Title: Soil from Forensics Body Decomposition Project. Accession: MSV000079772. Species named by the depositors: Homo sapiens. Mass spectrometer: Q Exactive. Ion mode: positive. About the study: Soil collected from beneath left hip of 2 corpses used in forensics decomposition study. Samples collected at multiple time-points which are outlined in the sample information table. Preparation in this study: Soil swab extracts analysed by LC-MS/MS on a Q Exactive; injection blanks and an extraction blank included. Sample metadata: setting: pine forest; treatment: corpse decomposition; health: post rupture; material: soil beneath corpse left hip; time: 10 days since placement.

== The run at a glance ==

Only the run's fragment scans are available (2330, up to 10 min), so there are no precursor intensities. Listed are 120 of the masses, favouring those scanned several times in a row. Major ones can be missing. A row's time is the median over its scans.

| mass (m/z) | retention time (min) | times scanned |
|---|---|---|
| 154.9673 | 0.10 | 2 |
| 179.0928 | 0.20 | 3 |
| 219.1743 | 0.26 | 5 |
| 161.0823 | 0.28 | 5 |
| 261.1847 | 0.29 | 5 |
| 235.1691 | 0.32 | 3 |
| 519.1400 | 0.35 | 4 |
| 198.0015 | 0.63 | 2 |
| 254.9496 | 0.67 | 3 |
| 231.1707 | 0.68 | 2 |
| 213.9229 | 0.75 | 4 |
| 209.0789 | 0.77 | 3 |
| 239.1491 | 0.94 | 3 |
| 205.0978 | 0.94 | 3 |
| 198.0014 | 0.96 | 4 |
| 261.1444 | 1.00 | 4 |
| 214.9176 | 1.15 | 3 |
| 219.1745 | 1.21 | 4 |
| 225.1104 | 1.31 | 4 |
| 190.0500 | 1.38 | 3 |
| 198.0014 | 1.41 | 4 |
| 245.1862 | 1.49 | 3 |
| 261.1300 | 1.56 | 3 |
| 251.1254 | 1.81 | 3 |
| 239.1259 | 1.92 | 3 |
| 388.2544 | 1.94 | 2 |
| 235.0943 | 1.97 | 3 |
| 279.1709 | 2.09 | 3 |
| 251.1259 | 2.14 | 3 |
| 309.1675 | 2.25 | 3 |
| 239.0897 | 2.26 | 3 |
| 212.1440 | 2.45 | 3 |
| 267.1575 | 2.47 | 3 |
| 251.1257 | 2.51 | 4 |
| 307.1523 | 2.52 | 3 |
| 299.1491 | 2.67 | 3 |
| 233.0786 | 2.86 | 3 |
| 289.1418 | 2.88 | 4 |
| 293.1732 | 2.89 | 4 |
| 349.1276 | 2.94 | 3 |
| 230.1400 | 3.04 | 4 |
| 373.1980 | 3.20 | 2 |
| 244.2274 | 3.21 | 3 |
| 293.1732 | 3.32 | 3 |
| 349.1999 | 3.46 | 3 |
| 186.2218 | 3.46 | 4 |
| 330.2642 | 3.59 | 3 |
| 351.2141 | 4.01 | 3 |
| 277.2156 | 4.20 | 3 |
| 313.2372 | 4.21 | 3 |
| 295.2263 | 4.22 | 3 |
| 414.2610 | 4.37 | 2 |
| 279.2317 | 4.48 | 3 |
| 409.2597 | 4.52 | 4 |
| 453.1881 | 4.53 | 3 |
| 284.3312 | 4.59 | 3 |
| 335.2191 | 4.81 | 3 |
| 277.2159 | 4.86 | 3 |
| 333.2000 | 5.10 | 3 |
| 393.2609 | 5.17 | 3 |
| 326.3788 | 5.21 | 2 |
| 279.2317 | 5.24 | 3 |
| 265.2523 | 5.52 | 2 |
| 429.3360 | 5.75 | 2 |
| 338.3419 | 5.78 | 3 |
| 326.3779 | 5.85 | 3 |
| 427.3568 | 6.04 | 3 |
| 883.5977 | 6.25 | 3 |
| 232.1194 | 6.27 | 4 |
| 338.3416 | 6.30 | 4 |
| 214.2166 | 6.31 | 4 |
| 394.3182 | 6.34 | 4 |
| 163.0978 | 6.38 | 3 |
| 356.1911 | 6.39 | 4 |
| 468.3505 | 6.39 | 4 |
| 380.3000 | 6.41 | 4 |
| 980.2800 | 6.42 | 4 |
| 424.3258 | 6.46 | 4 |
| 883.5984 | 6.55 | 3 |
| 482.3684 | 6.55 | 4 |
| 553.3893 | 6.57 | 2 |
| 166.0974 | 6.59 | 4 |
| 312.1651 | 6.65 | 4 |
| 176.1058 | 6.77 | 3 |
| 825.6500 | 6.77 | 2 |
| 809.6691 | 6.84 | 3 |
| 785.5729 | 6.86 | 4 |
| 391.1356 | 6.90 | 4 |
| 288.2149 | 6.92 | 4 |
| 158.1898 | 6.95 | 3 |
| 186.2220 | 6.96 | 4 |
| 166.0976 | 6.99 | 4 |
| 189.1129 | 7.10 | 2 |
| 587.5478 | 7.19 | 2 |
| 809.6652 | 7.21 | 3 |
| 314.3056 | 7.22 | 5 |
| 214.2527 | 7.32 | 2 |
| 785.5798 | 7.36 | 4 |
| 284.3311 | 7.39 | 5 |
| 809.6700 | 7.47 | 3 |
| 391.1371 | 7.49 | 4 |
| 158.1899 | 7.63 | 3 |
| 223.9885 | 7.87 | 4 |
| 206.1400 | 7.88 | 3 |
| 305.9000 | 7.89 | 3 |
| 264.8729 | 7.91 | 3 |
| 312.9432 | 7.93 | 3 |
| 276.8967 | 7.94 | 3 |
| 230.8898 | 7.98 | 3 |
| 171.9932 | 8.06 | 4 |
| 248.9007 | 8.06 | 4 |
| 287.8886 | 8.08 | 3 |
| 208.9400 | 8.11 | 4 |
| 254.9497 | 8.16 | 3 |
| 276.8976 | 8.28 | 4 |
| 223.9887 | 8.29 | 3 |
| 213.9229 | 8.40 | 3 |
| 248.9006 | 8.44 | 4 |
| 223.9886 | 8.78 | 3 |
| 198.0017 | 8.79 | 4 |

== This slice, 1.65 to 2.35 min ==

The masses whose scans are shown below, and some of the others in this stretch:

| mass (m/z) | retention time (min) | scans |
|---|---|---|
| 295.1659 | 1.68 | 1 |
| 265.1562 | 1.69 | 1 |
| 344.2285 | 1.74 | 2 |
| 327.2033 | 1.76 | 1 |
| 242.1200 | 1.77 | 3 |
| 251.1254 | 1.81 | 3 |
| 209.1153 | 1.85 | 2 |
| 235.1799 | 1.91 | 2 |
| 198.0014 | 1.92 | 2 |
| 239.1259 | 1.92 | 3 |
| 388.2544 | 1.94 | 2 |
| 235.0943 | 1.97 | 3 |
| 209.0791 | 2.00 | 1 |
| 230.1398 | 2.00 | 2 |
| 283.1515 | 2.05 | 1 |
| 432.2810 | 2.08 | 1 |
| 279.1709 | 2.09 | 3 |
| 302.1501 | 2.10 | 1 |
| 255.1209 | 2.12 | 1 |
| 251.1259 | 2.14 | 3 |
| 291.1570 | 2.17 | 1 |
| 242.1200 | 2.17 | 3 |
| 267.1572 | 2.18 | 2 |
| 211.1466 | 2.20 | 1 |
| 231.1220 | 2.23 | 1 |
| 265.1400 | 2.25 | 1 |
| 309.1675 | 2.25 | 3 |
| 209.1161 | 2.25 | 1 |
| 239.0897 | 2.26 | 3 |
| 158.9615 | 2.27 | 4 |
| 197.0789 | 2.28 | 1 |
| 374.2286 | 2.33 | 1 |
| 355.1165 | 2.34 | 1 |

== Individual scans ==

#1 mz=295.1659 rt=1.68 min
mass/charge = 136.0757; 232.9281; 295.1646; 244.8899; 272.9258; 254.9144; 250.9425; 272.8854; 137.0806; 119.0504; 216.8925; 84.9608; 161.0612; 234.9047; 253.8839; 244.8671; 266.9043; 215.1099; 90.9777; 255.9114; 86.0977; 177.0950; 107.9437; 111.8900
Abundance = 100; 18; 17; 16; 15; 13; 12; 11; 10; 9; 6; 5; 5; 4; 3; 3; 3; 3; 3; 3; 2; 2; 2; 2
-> Likely formula C15H22N2O4 ([M+H]+, ion C15H23N2O4+). Class: Carboxylic acids and derivatives.
Peak assignments:
  119.0504: C8H7O+
  136.0757: C8H10NO+
  295.1646: C15H23N2O4+ (precursor)

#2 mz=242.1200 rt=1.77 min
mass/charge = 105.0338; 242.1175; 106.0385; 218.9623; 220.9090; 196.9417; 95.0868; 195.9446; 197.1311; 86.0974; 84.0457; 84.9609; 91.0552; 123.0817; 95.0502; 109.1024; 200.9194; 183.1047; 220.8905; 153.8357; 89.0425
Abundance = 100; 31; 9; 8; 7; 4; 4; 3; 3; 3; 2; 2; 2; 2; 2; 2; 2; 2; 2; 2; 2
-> Formula candidates: C12H20NO2S+ 0.14.

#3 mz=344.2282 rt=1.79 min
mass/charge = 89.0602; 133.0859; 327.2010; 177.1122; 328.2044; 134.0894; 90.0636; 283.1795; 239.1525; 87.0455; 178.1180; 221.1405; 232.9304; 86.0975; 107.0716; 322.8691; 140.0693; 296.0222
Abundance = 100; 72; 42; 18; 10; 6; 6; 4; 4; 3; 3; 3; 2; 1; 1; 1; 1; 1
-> heptaethylene glycol, OCCOCCOCCOCCOCCOCCOCCO; C14H30O8, [M+NH4]+. No standard was run. Class: Organooxygen compounds.
Peak assignments:
  89.0602: C4H9O2+ (piece *CCOCCO)
  133.0859: C6H13O3+ (piece *CCOCCOCCO)
  177.1122: C8H17O4+ (piece *CCOCCOCCOCCO)
  327.2010: C14H31O8+
Structure candidates for C14H30O8 [M+NH4]+, most likely first:
  heptaethylene glycol, OCCOCCOCCOCCOCCOCCOCCO, p=0.96
  other, p=0.04

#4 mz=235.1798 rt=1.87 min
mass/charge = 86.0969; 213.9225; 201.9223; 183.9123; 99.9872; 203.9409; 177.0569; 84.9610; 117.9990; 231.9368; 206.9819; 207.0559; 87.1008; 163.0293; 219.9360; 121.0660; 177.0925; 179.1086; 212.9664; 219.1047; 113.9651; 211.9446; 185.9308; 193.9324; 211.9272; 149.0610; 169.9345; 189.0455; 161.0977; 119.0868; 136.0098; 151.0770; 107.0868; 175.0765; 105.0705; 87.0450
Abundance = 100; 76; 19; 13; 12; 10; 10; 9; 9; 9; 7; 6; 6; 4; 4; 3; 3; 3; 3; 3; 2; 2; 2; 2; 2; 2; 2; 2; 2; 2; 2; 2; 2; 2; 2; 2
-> Likely formula C14H22N2O ([M+H]+, ion C14H23N2O+).

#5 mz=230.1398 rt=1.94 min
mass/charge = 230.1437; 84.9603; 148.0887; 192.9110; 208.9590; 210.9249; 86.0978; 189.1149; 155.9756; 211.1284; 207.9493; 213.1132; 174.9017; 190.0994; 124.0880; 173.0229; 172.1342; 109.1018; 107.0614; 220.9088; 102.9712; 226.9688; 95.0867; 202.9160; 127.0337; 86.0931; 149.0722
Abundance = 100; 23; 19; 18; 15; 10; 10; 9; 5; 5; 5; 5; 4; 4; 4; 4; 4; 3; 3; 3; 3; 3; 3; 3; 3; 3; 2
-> Neutral losses: NH3 to 213.1132. By mass alone: 172.1342 C9H18NO2+, 109.1018 C8H13+, 95.0867 C7H11+.

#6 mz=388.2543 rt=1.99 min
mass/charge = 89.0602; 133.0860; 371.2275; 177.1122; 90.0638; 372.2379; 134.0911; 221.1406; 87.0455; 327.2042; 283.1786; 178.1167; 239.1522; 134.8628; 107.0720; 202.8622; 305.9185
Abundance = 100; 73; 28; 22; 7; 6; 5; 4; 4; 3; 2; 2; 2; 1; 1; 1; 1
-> Octaethylene glycol, OCCOCCOCCOCCOCCOCCOCCOCCO; C16H34O9, [M+NH4]+. No standard was run. Class: Organooxygen compounds.
Peak assignments:
  89.0602: C4H9O2+ (piece *CCOCCO)
  133.0860: C6H13O3+ (piece *CCOCCOCCO)
  177.1122: C8H17O4+ (piece *CCOCCOCCOCCO)
  371.2275: C16H35O9+
Structure candidates for C16H34O9 [M+NH4]+, most likely first:
  Octaethylene glycol, OCCOCCOCCOCCOCCOCCOCCOCCO, p=0.90
  other, p=0.10

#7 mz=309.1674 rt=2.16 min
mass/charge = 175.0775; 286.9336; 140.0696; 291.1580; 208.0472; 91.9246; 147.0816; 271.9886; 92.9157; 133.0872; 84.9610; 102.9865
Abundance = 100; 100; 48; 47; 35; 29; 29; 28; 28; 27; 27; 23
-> Neutral losses: H2O to 291.1580. By mass alone: 133.0872 C6H13O3+. Often a marker: 133.0872 (polyethylene glycol unit); isomers are possible.

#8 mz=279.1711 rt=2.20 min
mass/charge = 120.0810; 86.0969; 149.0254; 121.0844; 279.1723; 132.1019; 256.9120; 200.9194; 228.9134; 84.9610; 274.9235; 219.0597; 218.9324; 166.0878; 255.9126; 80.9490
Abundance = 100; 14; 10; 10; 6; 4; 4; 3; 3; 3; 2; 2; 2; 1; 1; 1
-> Tentatively H-Phe-Leu-OH, CC(C)CC(NC(=O)C(N)Cc1ccccc1)C(=O)O or a related isomer (C15H22N2O3, [M+H]+). Class: Carboxylic acids and derivatives.
Peak assignments:
  86.0969: C5H12N+
  120.0810: C8H10N+
  132.1019: C6H14NO2+
  279.1723: C15H23N2O3+ (precursor)

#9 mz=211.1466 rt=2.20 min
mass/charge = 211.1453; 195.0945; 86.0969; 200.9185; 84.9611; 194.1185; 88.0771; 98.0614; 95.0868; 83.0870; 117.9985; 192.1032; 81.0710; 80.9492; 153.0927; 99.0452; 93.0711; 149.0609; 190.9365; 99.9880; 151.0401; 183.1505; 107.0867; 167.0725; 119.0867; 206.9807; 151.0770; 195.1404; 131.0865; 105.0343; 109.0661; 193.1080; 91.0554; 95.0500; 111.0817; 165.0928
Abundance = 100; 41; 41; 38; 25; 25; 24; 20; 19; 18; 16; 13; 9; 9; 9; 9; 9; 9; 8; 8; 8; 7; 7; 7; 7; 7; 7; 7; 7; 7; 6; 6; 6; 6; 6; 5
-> By mass alone: 131.0865 C10H11+, 119.0867 C9H11+, 111.0817 C7H11O+, 107.0867 C8H11+, 99.0452 C5H7O2+, 95.0868 C7H11+, 95.0500 C6H7O+, 93.0711 C7H9+, 91.0554 C7H7+, 81.0710 C6H9+.

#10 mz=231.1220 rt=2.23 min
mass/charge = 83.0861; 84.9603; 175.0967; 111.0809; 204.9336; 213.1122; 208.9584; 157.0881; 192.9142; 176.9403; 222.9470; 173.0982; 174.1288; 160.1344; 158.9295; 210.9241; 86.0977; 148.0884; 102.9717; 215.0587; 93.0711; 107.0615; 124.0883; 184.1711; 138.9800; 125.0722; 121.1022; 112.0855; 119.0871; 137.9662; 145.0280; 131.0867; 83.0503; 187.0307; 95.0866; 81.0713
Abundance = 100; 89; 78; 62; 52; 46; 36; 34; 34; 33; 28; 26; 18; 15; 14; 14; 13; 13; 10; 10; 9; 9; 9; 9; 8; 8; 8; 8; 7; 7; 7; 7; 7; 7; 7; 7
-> Neutral losses: H2O to 213.1122. By mass alone: 131.0867 C10H11+, 125.0722 C6H9N2O+, 121.1022 C9H13+, 95.0866 C7H11+, 93.0711 C7H9+, 83.0861 C6H11+, 83.0503 C5H7O+.

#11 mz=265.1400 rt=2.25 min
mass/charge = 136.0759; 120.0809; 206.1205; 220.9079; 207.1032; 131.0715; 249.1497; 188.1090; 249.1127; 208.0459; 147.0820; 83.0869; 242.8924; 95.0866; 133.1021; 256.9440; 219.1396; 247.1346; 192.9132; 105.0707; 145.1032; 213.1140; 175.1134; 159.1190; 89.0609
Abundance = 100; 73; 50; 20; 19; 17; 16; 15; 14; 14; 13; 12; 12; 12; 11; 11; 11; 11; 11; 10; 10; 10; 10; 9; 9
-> By mass alone: 131.0715 C6H11O3+, 89.0609 C4H9O2+.

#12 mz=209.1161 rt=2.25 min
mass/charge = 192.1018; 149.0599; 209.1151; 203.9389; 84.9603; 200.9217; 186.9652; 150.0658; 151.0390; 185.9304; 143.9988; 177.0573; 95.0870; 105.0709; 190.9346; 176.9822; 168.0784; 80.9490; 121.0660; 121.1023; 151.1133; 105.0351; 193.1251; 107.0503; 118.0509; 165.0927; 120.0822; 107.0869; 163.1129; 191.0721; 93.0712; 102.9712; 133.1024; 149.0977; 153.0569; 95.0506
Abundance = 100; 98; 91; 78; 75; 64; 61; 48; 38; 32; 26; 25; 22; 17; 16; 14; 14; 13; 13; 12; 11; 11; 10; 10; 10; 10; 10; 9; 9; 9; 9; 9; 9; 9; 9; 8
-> Likely formula C10H18O3 ([M+Na]+, ion C10H18NaO3+). Much of the strong signal is not assigned to this ion.

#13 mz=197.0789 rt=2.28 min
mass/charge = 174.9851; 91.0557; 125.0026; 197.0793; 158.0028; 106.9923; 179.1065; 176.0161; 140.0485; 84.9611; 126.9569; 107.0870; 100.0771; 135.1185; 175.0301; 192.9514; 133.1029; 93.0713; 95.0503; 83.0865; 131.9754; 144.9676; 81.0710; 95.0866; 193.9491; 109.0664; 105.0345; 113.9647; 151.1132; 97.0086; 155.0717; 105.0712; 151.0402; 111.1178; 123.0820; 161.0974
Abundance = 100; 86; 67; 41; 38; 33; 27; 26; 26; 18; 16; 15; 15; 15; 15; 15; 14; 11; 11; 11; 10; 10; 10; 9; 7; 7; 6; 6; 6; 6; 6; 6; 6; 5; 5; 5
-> Ion formula probably C8H14NaO4+. A better scan would help confirm this. Much of the strong signal is not assigned to this ion.

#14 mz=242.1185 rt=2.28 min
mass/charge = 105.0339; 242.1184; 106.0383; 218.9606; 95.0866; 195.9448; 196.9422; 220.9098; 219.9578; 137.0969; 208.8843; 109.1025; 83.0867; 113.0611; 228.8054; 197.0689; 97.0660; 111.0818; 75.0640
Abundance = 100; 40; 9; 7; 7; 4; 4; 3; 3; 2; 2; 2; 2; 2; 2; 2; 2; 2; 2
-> Formula candidates: C15H16NO2+ 0.55. The first would be C15H15NO2 as [M+H]+. Assuming C15H16NO2+: peaks explained: 105.0339 C7H5O+, 95.0866 C7H11+.

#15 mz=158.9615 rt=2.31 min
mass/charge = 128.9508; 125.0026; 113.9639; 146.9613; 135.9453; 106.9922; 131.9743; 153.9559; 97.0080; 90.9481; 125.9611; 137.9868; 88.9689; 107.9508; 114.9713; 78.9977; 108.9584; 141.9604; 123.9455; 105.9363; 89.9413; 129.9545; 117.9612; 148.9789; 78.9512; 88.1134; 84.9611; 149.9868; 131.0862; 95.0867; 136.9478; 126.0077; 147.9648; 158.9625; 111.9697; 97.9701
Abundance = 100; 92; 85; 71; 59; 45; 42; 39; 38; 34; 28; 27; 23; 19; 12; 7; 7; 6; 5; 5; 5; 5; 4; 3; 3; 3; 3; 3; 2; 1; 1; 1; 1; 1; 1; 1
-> Reads as salt cluster ion.

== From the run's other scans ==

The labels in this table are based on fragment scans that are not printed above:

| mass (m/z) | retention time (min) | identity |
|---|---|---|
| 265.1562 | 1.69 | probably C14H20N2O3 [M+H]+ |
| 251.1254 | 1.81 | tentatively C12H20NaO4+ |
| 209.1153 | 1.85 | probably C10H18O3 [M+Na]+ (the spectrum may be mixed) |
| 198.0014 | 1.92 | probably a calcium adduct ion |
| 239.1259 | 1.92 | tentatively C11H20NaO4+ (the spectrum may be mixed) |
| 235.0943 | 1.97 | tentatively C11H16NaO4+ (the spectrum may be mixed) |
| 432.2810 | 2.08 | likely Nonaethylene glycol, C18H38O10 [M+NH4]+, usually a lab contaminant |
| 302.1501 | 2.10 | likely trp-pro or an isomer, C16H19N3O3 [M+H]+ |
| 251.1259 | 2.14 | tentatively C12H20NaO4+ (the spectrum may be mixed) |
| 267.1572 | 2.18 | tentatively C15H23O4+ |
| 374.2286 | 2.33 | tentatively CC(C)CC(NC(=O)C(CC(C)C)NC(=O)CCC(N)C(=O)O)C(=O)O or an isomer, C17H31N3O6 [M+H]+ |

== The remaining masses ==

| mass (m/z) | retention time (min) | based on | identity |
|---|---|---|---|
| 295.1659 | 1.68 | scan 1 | probably C15H22N2O4 [M+H]+ |
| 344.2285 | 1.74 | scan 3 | heptaethylene glycol, C14H30O8 [M+NH4]+, usually a lab contaminant |
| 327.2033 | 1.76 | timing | probably [M+H]+ of the molecule that gives 344.2285 (heptaethylene glycol), usually a lab contaminant |
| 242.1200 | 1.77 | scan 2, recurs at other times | no label (perhaps background, or a peak's tail) |
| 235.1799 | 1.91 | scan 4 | probably C14H22N2O [M+H]+ |
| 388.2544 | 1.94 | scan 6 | Octaethylene glycol, C16H34O9 [M+NH4]+, usually a lab contaminant |
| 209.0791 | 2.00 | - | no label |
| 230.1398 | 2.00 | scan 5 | no label |
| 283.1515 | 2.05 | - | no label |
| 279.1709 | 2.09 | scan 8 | tentatively H-Phe-Leu-OH or an isomer, C15H22N2O3 [M+H]+ |
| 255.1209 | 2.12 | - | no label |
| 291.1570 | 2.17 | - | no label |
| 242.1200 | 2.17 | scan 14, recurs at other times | no label (perhaps background, or a peak's tail) |
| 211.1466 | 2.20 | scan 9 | no label |
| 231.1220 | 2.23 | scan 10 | no label |
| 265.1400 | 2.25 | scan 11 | no label |
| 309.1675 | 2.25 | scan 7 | no label |
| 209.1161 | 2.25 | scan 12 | probably C10H18O3 [M+Na]+ (the spectrum may be mixed) |
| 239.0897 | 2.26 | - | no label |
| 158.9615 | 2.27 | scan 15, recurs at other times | probably a salt cluster ion (perhaps background, or a peak's tail) |
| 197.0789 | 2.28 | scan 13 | tentatively C8H14NaO4+ (the spectrum may be mixed) |
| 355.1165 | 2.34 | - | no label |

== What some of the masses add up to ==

- At 1.74 min, 2 masses probably come from one molecule, heptaethylene glycol (C14H30O8), usually a lab contaminant: 344.2285 [M+NH4]+ and 327.2033 [M+H]+.